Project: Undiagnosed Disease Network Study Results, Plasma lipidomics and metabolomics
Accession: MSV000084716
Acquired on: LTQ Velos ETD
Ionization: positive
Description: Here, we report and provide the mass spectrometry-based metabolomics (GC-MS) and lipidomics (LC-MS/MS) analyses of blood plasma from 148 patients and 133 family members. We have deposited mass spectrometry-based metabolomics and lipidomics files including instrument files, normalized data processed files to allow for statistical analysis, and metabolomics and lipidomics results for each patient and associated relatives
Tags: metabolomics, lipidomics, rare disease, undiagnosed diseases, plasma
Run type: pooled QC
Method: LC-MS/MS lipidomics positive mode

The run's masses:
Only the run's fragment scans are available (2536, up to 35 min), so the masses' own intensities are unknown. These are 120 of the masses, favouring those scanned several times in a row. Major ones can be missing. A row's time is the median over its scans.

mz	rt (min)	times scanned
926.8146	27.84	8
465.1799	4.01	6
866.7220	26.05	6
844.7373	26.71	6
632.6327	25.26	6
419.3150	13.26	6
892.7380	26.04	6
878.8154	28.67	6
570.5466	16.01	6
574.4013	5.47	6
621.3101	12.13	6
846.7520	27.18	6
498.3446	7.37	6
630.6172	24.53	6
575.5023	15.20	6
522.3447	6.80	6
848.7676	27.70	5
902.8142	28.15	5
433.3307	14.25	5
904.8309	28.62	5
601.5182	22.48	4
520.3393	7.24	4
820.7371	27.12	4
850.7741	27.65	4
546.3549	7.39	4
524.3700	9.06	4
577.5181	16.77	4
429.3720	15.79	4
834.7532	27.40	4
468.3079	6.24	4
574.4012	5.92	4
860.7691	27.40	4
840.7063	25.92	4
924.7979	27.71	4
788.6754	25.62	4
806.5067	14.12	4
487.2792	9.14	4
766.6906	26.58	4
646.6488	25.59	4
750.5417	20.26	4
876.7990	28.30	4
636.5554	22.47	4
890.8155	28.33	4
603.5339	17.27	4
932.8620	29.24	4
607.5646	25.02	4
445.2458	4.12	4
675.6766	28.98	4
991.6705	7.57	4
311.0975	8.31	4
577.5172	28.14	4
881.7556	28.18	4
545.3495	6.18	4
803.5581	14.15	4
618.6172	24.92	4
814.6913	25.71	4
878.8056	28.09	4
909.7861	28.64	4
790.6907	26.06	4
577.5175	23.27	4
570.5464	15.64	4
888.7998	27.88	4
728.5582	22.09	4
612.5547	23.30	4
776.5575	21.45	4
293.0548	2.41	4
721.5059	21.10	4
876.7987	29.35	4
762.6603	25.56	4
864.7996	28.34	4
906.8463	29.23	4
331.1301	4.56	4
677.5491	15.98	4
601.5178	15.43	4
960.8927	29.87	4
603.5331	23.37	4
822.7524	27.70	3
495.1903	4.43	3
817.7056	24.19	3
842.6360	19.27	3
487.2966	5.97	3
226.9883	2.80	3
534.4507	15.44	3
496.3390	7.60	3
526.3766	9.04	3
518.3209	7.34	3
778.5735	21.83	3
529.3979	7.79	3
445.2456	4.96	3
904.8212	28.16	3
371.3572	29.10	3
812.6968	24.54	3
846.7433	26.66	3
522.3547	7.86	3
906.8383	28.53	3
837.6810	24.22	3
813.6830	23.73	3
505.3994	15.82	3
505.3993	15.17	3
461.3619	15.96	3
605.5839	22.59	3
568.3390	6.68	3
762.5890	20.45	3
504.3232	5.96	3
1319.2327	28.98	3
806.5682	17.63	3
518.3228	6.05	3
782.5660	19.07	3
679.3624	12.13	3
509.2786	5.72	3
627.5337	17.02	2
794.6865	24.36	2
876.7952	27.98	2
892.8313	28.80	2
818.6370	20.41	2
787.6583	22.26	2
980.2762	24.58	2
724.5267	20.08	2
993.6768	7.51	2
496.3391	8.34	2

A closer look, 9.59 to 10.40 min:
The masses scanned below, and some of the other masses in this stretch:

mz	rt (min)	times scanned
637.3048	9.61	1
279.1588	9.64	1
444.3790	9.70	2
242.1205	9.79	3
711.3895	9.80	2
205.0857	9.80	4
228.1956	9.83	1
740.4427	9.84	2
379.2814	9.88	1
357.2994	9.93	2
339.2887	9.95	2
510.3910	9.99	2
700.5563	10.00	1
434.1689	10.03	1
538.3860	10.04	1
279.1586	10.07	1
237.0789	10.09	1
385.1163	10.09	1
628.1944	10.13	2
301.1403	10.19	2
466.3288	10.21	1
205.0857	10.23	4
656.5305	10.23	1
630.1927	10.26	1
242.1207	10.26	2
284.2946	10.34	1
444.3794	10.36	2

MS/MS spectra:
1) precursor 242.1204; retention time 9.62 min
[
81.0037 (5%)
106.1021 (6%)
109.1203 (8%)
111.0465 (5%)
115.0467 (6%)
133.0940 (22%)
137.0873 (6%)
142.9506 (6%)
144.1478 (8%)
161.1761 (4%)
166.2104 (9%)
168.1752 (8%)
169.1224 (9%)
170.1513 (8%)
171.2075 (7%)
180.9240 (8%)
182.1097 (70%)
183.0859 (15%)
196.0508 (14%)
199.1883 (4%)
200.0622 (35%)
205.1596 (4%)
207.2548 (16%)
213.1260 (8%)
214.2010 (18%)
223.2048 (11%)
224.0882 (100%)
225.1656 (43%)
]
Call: Ion formula probably C12H20NO2S+. This scan alone may not settle the call. Much of the strong signal is not assigned to this ion.

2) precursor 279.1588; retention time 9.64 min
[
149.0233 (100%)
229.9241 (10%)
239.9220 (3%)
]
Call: Likely formula C16H22O4 ([M+H]+, ion C16H23O4+). Class: Benzene and substituted derivatives.
Annotated peaks: m/z 149.0233 C8H5O3+

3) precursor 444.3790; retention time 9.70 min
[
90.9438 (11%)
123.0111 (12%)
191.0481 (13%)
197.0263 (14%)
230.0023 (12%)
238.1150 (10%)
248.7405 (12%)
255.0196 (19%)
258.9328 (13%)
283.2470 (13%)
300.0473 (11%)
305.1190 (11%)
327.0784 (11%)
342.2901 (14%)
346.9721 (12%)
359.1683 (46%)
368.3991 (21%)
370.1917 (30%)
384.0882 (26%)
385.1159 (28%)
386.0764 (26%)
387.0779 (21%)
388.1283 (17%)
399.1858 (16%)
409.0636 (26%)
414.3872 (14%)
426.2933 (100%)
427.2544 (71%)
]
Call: Likely siloxane background ion. This scan alone may not settle the call.

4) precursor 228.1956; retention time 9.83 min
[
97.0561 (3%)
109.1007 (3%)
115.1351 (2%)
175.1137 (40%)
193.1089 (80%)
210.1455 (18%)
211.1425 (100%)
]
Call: Ion formula probably C13H26NO2+. This scan alone may not settle the call. Much of the strong signal is not assigned to this ion.

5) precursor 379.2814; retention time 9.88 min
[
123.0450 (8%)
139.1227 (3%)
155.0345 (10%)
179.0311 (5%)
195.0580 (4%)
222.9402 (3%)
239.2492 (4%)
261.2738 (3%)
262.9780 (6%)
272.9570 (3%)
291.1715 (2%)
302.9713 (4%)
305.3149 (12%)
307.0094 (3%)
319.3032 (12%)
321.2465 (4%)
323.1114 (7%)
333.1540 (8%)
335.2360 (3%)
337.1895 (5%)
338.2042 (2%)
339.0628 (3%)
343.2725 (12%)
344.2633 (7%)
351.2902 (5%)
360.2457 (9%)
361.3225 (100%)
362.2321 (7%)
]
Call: Composition C21H40NaO4+; not identified further. Another ion of the same compound would help confirm this. Much of the strong signal is not assigned to this ion.

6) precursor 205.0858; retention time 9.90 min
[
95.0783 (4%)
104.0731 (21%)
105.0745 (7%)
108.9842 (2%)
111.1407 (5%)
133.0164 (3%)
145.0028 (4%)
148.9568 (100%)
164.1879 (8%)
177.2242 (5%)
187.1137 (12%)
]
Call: Ion formula probably C12H13O3+. This scan alone may not settle the call. Much of the strong signal is not assigned to this ion.

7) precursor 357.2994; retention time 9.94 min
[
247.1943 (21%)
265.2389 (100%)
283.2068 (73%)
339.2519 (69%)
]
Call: Composition C21H41O4+; not identified further. This scan alone may not settle the call. Much of the strong signal is not assigned to this ion.

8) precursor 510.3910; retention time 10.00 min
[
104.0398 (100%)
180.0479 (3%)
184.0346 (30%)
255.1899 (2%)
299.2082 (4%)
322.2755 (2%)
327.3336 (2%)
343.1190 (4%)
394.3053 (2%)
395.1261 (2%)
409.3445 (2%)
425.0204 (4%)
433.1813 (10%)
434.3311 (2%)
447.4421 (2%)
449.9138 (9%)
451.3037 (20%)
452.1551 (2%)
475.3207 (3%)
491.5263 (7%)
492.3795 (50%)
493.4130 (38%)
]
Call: Ion formula probably C26H57NO6P+.

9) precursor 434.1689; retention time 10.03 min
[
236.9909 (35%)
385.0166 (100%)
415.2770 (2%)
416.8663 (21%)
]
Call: Ion formula probably C22H26F2N3O2S+. This scan alone may not settle the call. Much of the strong signal is not assigned to this ion.

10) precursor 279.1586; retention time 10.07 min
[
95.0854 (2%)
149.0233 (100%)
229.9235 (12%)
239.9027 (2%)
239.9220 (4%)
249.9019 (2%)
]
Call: Likely formula C16H22O4 ([M+H]+, ion C16H23O4+). Class: Benzene and substituted derivatives.
Annotated peaks: m/z 149.0233 C8H5O3+

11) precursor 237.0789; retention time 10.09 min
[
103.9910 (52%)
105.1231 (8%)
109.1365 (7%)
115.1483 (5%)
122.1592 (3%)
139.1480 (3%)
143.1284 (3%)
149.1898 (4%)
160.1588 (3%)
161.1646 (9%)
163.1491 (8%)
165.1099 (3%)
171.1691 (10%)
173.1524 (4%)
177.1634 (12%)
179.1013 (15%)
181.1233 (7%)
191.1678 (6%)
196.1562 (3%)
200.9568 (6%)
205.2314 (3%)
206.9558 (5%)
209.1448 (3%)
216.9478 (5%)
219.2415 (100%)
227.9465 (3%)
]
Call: Formula: undetermined. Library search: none.

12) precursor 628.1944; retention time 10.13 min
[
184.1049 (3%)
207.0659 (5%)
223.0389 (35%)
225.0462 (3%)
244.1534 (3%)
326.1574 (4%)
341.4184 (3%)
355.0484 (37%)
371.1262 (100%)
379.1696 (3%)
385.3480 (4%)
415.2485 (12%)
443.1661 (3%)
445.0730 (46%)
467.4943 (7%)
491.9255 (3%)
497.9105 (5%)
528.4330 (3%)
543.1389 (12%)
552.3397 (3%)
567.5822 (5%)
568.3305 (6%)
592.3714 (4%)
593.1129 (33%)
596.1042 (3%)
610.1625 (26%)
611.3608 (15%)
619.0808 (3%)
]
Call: Likely siloxane background ion. This scan alone may not settle the call.

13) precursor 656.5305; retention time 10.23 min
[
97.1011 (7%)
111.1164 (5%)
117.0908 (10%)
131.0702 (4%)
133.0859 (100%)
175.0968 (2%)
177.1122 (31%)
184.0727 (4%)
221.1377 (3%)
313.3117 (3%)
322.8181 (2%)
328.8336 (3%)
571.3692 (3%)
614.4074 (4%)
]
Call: Tentatively CCCCCCCCCCCCCCCCOCCOCCOCCOCCOCCOCCOCCOCCOCCO or a related isomer (C34H70O10, [M+NH4]+). Class: Organooxygen compounds.
Annotated peaks: m/z 97.1011 C7H13+ | m/z 111.1164 C8H15+ | m/z 117.0908 C6H13O2+

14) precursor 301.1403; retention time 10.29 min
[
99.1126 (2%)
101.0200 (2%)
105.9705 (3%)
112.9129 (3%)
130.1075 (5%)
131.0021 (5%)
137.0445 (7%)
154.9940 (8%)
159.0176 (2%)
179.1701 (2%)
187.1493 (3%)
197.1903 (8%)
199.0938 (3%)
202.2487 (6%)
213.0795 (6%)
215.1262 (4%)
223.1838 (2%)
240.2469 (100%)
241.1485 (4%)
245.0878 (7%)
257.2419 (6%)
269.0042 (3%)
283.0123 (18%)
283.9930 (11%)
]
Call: Ion formula probably C16H22NaO4+. This scan alone may not settle the call. Much of the strong signal is not assigned to this ion.

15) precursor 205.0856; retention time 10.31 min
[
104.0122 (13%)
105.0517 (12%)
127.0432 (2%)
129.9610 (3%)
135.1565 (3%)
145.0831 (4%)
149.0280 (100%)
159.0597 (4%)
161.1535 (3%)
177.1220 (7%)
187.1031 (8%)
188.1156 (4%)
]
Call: Composition C12H13O3+; not identified further. This scan alone may not settle the call. Much of the strong signal is not assigned to this ion.

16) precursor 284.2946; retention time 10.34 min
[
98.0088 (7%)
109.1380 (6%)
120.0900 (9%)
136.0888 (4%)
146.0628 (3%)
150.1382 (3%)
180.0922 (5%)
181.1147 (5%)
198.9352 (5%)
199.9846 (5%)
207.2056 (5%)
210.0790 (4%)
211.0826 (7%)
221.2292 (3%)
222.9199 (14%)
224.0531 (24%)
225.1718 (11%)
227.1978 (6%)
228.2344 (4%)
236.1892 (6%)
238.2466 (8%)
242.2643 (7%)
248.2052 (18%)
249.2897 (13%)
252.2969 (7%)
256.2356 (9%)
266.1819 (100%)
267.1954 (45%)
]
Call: Ion formula probably C18H38NO+. Much of the strong signal is not assigned to this ion.

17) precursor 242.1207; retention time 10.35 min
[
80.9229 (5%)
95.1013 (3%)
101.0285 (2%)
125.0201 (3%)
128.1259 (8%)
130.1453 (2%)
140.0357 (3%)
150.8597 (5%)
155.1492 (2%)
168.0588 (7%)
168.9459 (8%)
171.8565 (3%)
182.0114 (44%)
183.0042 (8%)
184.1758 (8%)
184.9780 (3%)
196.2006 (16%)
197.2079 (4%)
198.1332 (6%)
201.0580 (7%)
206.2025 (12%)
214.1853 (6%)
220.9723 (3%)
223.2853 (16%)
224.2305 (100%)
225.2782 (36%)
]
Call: Ion formula probably C12H20NO2S+. This scan alone may not settle the call. Much of the strong signal is not assigned to this ion.

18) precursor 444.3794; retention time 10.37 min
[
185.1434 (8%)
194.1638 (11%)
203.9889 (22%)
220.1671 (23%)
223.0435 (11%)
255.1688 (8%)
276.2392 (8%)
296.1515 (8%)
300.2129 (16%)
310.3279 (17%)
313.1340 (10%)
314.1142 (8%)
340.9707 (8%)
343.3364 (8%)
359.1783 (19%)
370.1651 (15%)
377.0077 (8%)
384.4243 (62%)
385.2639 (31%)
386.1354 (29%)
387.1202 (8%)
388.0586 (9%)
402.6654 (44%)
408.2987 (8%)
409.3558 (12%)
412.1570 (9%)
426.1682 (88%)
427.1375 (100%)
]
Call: Likely siloxane background ion. This scan alone may not settle the call.

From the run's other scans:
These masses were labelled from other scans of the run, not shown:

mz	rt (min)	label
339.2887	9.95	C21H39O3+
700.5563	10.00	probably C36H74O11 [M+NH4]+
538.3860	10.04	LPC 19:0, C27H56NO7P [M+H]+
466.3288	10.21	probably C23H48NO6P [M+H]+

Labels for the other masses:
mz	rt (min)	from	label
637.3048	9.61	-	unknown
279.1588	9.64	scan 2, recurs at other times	probably C16H22O4 [M+H]+ (perhaps background, or a peak's tail)
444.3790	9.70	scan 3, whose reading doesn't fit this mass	unknown
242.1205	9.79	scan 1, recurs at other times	tentatively C12H20NO2S+ (the spectrum may be mixed) (perhaps background, or a peak's tail)
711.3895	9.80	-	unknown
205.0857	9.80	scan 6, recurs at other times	tentatively C12H13O3+ (the spectrum may be mixed) (perhaps background, or a peak's tail)
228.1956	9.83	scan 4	tentatively C13H26NO2+ (the spectrum may be mixed)
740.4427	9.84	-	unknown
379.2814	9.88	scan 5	probably C21H40NaO4+ (the spectrum may be mixed)
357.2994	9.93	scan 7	probably C21H41O4+ (the spectrum may be mixed)
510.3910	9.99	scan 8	tentatively C26H57NO6P+
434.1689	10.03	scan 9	tentatively C22H26F2N3O2S+ (the spectrum may be mixed)
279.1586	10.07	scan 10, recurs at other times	probably C16H22O4 [M+H]+ (perhaps background, or a peak's tail)
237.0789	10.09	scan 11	unknown
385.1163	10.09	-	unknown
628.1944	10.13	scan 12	probably a siloxane background ion
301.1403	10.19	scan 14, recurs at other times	tentatively C16H22NaO4+ (the spectrum may be mixed) (perhaps background, or a peak's tail)
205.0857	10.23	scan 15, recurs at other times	probably C12H13O3+ (the spectrum may be mixed) (perhaps background, or a peak's tail)
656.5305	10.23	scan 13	tentatively CCCCCCCCCCCCCCCCOCCOCCOCCOCCOCCOCCOCCOCCOCCO or an isomer, C34H70O10 [M+NH4]+, usually a lab contaminant
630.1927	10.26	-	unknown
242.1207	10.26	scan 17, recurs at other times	tentatively C12H20NO2S+ (the spectrum may be mixed) (perhaps background, or a peak's tail)
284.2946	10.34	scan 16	tentatively C18H38NO+ (the spectrum may be mixed)
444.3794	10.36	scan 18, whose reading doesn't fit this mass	unknown